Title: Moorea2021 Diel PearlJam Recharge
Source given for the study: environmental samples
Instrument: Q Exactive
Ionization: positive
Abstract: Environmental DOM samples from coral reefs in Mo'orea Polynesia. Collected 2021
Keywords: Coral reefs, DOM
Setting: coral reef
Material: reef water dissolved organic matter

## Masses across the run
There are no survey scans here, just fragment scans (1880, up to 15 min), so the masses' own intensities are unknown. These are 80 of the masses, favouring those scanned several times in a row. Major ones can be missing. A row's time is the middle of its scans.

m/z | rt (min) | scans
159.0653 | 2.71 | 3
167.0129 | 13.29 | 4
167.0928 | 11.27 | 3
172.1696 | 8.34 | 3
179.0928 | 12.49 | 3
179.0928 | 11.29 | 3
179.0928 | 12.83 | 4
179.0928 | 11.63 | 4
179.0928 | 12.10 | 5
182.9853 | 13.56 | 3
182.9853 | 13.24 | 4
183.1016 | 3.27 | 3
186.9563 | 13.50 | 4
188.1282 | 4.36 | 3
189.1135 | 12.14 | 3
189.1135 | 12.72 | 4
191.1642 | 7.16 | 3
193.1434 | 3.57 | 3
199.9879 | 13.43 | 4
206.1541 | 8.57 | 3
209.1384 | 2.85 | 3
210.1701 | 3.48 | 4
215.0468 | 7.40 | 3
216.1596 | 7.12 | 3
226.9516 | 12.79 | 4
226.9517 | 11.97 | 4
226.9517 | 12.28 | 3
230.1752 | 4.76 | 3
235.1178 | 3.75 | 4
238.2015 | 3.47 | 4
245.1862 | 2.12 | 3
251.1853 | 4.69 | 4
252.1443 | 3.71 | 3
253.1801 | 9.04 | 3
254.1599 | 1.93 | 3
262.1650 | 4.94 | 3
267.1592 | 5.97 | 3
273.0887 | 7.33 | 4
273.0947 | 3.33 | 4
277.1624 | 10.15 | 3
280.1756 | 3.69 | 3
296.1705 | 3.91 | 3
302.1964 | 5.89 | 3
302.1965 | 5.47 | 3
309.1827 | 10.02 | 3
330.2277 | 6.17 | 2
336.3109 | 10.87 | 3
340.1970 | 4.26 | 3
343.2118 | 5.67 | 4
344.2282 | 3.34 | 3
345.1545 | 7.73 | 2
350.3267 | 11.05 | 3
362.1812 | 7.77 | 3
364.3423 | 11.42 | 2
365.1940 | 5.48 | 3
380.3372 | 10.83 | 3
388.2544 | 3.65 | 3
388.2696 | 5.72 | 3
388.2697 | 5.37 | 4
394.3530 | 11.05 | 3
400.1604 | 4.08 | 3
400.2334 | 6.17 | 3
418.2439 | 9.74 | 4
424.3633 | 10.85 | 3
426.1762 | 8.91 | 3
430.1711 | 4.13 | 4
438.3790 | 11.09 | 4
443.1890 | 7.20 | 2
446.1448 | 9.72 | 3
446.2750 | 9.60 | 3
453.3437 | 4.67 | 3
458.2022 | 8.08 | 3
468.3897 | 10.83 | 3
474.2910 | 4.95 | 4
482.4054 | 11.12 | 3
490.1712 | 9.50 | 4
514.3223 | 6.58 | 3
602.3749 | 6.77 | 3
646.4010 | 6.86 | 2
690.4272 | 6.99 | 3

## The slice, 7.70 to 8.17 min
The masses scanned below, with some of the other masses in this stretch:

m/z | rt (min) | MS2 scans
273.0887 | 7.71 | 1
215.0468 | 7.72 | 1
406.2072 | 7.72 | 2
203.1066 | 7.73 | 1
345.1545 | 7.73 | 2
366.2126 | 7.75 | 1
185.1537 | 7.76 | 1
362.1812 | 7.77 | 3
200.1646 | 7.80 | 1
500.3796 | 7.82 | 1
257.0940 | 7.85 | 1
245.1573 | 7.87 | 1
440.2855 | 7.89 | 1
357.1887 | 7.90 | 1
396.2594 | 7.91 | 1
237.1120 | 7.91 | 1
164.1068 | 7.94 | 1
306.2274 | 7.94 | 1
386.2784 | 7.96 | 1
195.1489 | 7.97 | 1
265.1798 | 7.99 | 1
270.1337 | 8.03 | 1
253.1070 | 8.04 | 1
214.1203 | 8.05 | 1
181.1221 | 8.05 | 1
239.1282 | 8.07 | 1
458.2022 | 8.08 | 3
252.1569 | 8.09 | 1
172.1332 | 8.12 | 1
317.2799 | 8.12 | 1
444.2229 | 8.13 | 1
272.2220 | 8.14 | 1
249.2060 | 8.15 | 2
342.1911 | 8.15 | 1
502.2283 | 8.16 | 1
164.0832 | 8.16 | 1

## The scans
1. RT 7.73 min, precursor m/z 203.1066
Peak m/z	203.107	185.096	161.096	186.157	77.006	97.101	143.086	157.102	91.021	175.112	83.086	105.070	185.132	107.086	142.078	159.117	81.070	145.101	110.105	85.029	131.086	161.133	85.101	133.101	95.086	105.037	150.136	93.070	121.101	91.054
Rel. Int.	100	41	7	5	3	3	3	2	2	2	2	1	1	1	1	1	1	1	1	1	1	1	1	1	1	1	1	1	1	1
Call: The ion is C13H15O2+. Estimated probability 1.00.
Annotated peaks:
- 143.086: C11H11+ (C2H4O2 lost)
- 157.102: C12H13+ (CH2O2 lost)
- 161.096: C11H13O+ (C2H2O lost)
- 175.112: C12H15O+ (CO lost)
- 185.096: C13H13O+ (H2O lost)
- 203.107: C13H15O2+ precursor

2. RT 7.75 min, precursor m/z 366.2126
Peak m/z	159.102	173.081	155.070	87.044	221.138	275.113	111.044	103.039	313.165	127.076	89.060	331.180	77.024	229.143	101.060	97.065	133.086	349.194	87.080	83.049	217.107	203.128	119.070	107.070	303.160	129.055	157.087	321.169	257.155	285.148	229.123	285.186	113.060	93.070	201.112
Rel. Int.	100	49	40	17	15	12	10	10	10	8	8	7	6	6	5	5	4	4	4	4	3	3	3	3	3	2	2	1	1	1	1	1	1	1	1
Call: Ion C16H32NO8+, likely [M+NH4]+ of C16H28O8; structure open. Estimated probability 1.00. Class: Carboxylic acids and derivatives.
Annotated peaks:
- 77.024: C2H5O3+
- 87.044: C4H7O2+
- 89.060: C4H9O2+
- 97.065: C6H9O+
- 101.060: C5H9O2+
- 103.039: C4H7O3+
- 111.044: C6H7O2+
- 127.076: C7H11O2+
- 133.086: C6H13O3+
- 155.070: C8H11O3+
- 159.102: C8H15O3+
- 173.081: C8H13O4+
- 221.138: C10H21O5+
- 229.143: C12H21O4+
- 313.165: C16H25O6+ (2 H2O + NH3 lost)

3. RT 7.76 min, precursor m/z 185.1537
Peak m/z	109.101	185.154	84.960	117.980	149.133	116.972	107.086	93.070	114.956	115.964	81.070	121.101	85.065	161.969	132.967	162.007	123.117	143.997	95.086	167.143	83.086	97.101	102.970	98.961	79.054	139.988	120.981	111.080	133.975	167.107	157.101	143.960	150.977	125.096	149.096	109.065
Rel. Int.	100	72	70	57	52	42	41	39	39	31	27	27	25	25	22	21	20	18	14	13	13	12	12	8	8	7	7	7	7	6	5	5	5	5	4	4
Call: Ion C11H21O2+, likely [M+H]+ of C11H20O2; structure open. Estimated probability 0.92.
Annotated peaks:
- 79.054: C6H7+
- 81.070: C6H9+
- 83.086: C6H11+
- 85.065: C5H9O+
- 93.070: C7H9+
- 95.086: C7H11+ (C4H10O2 lost)
- 97.101: C7H13+ (C4H8O2 lost)
- 107.086: C8H11+
- 109.101: C8H13+ (C3H8O2 lost)
- 111.080: C7H11O+ (C4H10O lost)
- 121.101: C9H13+
- 123.117: C9H15+ (C2H6O2 lost)
- 125.096: C8H13O+ (C3H8O lost)
- 149.133: C11H17+ (2 H2O lost)
- 167.143: C11H19O+ (H2O lost)
- 185.154: C11H21O2+ precursor

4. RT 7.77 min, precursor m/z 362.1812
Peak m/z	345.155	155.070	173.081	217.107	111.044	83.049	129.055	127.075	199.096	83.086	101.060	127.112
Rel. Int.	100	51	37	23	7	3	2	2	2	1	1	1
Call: [M+NH4]+ of C16H24O8; best candidate, uncertain: 1,4,11,14-tetraoxacycloicosane-5,10,15,20-tetrone, O=C1CCCCC(=O)OCCOC(=O)CCCCC(=O)OCCO1. Estimated probability 0.54. Class: Carboxylic acids and derivatives.
Annotated peaks:
- 111.044: C6H7O2+
- 155.070: C8H11O3+
- 173.081: C8H13O4+
- 217.107: C10H17O5+
- 345.155: C16H25O8+ (NH3 lost)
Structure candidates for C16H24O8 [M+NH4]+, most likely first:
- 1,4,11,14-tetraoxacycloicosane-5,10,15,20-tetrone, O=C1CCCCC(=O)OCCOC(=O)CCCCC(=O)OCCO1 (0.54)
- 1,6,11,16-tetraoxacycloicosane-2,5,12,15-tetrone, O=C1CCC(=O)OCCCCOC(=O)CCC(=O)OCCCCO1 (0.03)
- something else (0.43)

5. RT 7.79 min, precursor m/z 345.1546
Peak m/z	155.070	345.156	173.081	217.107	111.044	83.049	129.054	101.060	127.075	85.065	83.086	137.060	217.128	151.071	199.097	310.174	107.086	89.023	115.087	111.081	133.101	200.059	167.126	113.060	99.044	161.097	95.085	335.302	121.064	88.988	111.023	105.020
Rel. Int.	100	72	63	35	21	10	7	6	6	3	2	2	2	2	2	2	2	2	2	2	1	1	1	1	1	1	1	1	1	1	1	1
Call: Appears at about the same time as scan 4, and together they fit one molecule, C16H24O8, as [M+NH4]+ there and [M+H]+ here. The ion is then C16H25O8+.
Annotated peaks:
- 83.049: C5H7O+
- 101.060: C5H9O2+
- 111.044: C6H7O2+
- 127.075: C7H11O2+
- 129.054: C6H9O3+
- 155.070: C8H11O3+
- 173.081: C8H13O4+
- 217.107: C10H17O5+
- 345.156: C16H25O8+ precursor

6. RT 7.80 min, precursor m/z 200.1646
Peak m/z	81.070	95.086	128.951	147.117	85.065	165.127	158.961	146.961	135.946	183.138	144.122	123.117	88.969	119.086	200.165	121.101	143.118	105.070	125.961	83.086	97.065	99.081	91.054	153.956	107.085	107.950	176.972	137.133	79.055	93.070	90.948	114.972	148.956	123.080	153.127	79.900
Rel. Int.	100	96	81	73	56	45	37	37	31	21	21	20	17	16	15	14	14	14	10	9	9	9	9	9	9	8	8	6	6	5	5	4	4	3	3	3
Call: The ion is C11H22NO2+. Estimated probability 0.96.
Annotated peaks:
- 79.055: C6H7+
- 81.070: C6H9+
- 83.086: C6H11+
- 85.065: C5H9O+
- 91.054: C7H7+
- 93.070: C7H9+
- 95.086: C7H11+
- 97.065: C6H9O+
- 99.081: C6H11O+
- 105.070: C8H9+
- 107.085: C8H11+
- 119.086: C9H11+
- 121.101: C9H13+
- 123.117: C9H15+ (C2H7NO2 lost)
- 137.133: C10H17+ (CH5NO2 lost)
- 147.117: C11H15+ (2 H2O + NH3 lost)
- 165.127: C11H17O+ (H2O + NH3 lost)
- 183.138: C11H19O2+ (NH3 lost)
- 200.165: C11H22NO2+ precursor

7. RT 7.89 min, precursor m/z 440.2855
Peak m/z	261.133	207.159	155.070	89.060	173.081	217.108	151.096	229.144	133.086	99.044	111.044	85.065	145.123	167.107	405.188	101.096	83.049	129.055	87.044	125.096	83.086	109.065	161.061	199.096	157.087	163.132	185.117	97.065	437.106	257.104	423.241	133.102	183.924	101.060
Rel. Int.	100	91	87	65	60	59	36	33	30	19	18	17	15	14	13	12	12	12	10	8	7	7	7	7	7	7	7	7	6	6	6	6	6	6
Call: Ion C20H42NO9+, likely [M+NH4]+ of C20H38O9; structure open. Estimated probability 0.74.
Annotated peaks:
- 83.049: C5H7O+
- 83.086: C6H11+
- 85.065: C5H9O+
- 87.044: C4H7O2+
- 89.060: C4H9O2+
- 97.065: C6H9O+
- 99.044: C5H7O2+
- 101.060: C5H9O2+
- 101.096: C6H13O+
- 109.065: C7H9O+
- 111.044: C6H7O2+
- 125.096: C8H13O+
- 129.055: C6H9O3+
- 133.086: C6H13O3+
- 133.102: C10H13+
- 145.123: C8H17O2+
- 151.096: C6H15O4+
- 155.070: C8H11O3+
- 157.087: C8H13O3+
- 161.061: C10H9O2+
- 167.107: C10H15O2+
- 173.081: C8H13O4+
- 185.117: C10H17O3+
- 199.096: C10H15O4+
- 207.159: C10H23O4+
- 217.108: C10H17O5+
- 229.144: C12H21O4+
Structure candidates for C20H38O9 [M+NH4]+, most likely first:
- CCCCOCCOCCOCCOCCOCCOC(=O)CCCCC(=O)O (0.45)
- something else (0.55)

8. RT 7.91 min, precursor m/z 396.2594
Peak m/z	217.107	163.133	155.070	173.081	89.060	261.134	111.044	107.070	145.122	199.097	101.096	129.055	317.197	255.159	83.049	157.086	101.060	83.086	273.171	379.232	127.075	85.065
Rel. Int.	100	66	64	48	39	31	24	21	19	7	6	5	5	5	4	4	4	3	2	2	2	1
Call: Ion C18H38NO8+, likely [M+NH4]+ of C18H34O8; structure open. Estimated probability 1.00.
Annotated peaks:
- 83.049: C5H7O+
- 89.060: C4H9O2+
- 101.096: C6H13O+
- 107.070: C4H11O3+
- 111.044: C6H7O2+
- 129.055: C6H9O3+
- 145.122: C8H17O2+
- 155.070: C8H11O3+
- 163.133: C8H19O3+
- 173.081: C8H13O4+
- 199.097: C10H15O4+
- 217.107: C10H17O5+
- 317.197: C16H29O6+
Structure candidates for C18H34O8 [M+NH4]+, most likely first:
- CCCCOCCOCCOC(=O)CCCCC(=O)OCCOCCO (in silico) (0.19)
- something else (0.81)

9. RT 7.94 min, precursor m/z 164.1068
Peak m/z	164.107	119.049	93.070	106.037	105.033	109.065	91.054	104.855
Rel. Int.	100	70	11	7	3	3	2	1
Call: The ion is C10H14NO+. Estimated probability 1.00. Class: Benzene and substituted derivatives.
Annotated peaks:
- 93.070: C7H9+ (C3H5NO lost)
- 105.033: C7H5O+ (C3H9N lost)
- 119.049: C8H7O+ (C2H7N lost)
- 164.107: C10H14NO+ precursor

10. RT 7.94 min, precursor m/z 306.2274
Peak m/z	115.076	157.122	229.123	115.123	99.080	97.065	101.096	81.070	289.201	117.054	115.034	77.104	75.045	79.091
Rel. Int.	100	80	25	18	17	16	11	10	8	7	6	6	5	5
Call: Ion C15H32NO5+, likely [M+NH4]+ of C15H28O5; structure open. Estimated probability 0.91.
Annotated peaks:
- 75.045: C3H7O2+
- 81.070: C6H9+
- 97.065: C6H9O+
- 99.080: C6H11O+
- 101.096: C6H13O+
- 115.076: C6H11O2+
- 117.054: C5H9O3+
- 157.122: C9H17O2+
- 289.201: C15H29O5+ (NH3 lost)
Structure candidates for C15H28O5 [M+NH4]+, most likely first:
- C=CCOCC(C)OCC(C)OCC(C)OCC1CO1 (in silico) (0.09)
- C=CCOC(C)COC(C)COC(C)COCC1CO1 (0.04)
- something else (0.87)

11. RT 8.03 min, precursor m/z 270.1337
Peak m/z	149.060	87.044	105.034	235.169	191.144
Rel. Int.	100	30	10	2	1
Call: Ion C13H20NO5+, likely [M+NH4]+ of C13H16O5; structure open. Estimated probability 0.99. Class: Benzene and substituted derivatives.
Annotated peaks:
- 87.044: C4H7O2+
- 105.034: C7H5O+
- 149.060: C9H9O2+

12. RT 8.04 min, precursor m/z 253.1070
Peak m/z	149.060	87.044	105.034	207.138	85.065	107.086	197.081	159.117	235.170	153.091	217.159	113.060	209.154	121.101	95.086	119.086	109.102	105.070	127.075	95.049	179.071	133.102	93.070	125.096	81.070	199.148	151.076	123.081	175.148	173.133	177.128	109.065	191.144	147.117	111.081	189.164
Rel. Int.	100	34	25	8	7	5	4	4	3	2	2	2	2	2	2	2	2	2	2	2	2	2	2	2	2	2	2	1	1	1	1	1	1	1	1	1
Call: Comes out with scan 11, and together they fit one molecule, C13H16O5, as [M+NH4]+ there and [M+H]+ here. The ion is then C13H17O5+.
Annotated peaks:
- 85.065: C5H9O+
- 87.044: C4H7O2+
- 105.034: C7H5O+
- 107.086: C8H11+
- 149.060: C9H9O2+
Structure candidates for C13H16O5 [M+H]+, most likely first:
- 2-(2-acetyloxyethoxy)ethyl benzoate, CC(=O)OCCOCCOC(=O)c1ccccc1 (in silico) (0.17)
- 2-hydroxyethyl 2-(2-phenyl-1,3-dioxolan-2-yl)acetate, O=C(CC1(c2ccccc2)OCCO1)OCCO (0.05)
- something else (0.78)

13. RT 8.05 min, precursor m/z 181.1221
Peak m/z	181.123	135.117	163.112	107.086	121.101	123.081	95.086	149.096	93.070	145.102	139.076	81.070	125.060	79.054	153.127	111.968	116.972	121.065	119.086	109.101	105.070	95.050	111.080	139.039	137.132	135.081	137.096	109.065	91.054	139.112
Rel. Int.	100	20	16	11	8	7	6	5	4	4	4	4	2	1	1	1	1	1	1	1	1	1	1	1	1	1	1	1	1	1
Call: Neutral formula C11H16O2 ([M+H]+); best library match Dihydroactinidiolide, SMILES CC1(C)CCCC2(C)OC(=O)C=C12.
Annotated peaks:
- 79.054: C6H7+
- 81.070: C6H9+
- 91.054: C7H7+ (C4H10O2 lost)
- 93.070: C7H9+ (C4H8O2 lost)
- 95.086: C7H11+ (C4H6O2 lost)
- 105.070: C8H9+ (C3H8O2 lost)
- 107.086: C8H11+ (C3H6O2 lost)
- 109.101: C8H13+ (C3H4O2 lost)
- 119.086: C9H11+ (C2H6O2 lost)
- 121.065: C8H9O+ (C3H8O lost)
- 121.101: C9H13+ (C2H4O2 lost)
- 123.081: C8H11O+ (C3H6O lost)
- 125.060: C7H9O2+ (C4H8 lost)
- 135.117: C10H15+ (CH2O2 lost)
- 137.132: C10H17+ (CO2 lost)
- 139.076: C8H11O2+ (C3H6 lost)
- 145.102: C11H13+ (2 H2O lost)
- 153.127: C10H17O+ (CO lost)
- 163.112: C11H15O+ (H2O lost)
- 181.123: C11H17O2+ precursor

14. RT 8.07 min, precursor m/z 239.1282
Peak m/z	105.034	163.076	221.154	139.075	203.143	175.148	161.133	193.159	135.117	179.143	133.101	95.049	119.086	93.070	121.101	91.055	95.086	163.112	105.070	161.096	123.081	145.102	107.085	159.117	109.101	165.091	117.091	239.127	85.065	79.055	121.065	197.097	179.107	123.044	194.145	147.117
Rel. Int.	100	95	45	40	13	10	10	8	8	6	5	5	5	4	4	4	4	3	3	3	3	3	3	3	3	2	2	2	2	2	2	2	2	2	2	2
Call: Ion C13H19O4+, likely [M+H]+ of C13H18O4; structure open. Estimated probability 0.93. Class: Benzene and substituted derivatives.
Annotated peaks:
- 93.070: C7H9+
- 95.049: C6H7O+
- 105.034: C7H5O+
- 119.086: C9H11+
- 121.101: C9H13+
- 133.101: C10H13+
- 135.117: C10H15+
- 139.075: C8H11O2+
- 161.133: C12H17+ (CH2O4 lost)
- 163.076: C10H11O2+ (C3H8O2 lost)
- 239.127: C13H19O4+ precursor

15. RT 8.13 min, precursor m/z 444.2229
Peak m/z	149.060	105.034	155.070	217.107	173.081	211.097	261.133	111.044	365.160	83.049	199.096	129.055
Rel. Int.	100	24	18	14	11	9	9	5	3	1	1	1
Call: Ion C21H34NO9+, likely [M+NH4]+ of C21H30O9; structure open. Estimated probability 1.00. Class: Benzene and substituted derivatives.
Annotated peaks:
- 105.034: C7H5O+
- 111.044: C6H7O2+
- 149.060: C9H9O2+
- 155.070: C8H11O3+
- 173.081: C8H13O4+
- 211.097: C11H15O4+
- 217.107: C10H17O5+
- 261.133: C12H21O6+
Structure candidates for C21H30O9 [M+NH4]+, most likely first:
- O=C(CCCCC(=O)OCCOCCOC(=O)c1ccccc1)OCCOCCO (in silico) (0.13)
- O=C(O)CCCCC(=O)OCCOCCOCCOCCOC(=O)c1ccccc1 (0.08)
- something else (0.79)

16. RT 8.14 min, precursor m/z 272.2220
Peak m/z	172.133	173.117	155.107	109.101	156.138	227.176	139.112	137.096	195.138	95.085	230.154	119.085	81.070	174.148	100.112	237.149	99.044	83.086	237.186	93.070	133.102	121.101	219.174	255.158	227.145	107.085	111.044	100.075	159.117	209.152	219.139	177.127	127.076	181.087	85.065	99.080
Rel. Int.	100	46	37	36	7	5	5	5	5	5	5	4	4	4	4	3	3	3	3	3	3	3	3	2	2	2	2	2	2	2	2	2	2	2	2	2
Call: The ion is C15H30NO3+. Estimated probability 1.00.
Annotated peaks:
- 81.070: C6H9+
- 95.085: C7H11+
- 109.101: C8H13+
- 119.085: C9H11+
- 137.096: C9H13O+
- 139.112: C9H15O+
- 155.107: C9H15O2+
- 156.138: C9H18NO+
- 172.133: C9H18NO2+
- 173.117: C9H17O3+ (C6H13N lost)
- 195.138: C12H19O2+

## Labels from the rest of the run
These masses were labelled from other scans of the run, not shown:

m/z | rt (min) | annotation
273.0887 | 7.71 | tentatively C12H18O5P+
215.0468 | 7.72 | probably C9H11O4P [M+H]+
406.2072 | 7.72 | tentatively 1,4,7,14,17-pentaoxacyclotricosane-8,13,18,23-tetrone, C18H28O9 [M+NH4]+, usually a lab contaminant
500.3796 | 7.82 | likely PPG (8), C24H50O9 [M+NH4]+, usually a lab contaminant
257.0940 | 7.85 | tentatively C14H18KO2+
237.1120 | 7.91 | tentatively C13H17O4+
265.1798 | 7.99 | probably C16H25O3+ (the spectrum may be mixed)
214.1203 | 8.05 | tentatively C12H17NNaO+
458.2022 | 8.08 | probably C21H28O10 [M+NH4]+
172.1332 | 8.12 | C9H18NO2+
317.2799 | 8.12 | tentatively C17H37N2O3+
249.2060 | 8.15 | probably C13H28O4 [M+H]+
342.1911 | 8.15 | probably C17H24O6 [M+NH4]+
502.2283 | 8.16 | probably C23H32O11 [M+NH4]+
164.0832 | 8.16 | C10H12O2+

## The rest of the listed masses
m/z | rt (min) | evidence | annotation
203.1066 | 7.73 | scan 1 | C13H15O2+
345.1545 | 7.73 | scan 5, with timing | probably [M+H]+ of the molecule that gives 362.1812 (C16H24O8), usually a lab contaminant
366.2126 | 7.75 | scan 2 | probably C16H28O8 [M+NH4]+
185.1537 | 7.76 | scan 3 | probably C11H20O2 [M+H]+
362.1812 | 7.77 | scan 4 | tentatively 1,4,11,14-tetraoxacycloicosane-5,10,15,20-tetrone, C16H24O8 [M+NH4]+, usually a lab contaminant
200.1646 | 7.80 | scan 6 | C11H22NO2+
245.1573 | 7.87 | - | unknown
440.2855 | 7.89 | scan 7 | probably C20H38O9 [M+NH4]+
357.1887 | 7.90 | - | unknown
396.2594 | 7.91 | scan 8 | probably C18H34O8 [M+NH4]+
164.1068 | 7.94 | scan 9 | C10H14NO+
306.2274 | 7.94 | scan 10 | probably C15H28O5 [M+NH4]+
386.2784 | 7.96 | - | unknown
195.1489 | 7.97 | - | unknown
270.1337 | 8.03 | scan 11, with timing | probably [M+NH4]+ of the molecule that gives 253.1070 (C13H16O5)
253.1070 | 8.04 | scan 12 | probably C13H16O5 [M+H]+
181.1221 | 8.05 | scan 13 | putatively Dihydroactinidiolide, C11H16O2 [M+H]+
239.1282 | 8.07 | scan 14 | probably C13H18O4 [M+H]+
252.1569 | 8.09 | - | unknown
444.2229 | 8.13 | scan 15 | probably C21H30O9 [M+NH4]+
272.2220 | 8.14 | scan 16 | C15H30NO3+

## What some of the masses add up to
- At 7.77 min, 2 masses probably come from one molecule, tentatively 1,4,11,14-tetraoxacycloicosane-5,10,15,20-tetrone (C16H24O8), usually a lab contaminant: 362.1812 [M+NH4]+ and 345.1545 [M+H]+.
- At 8.04 min, 2 masses probably come from one molecule, C13H16O5: 253.1070 [M+H]+ and 270.1337 [M+NH4]+.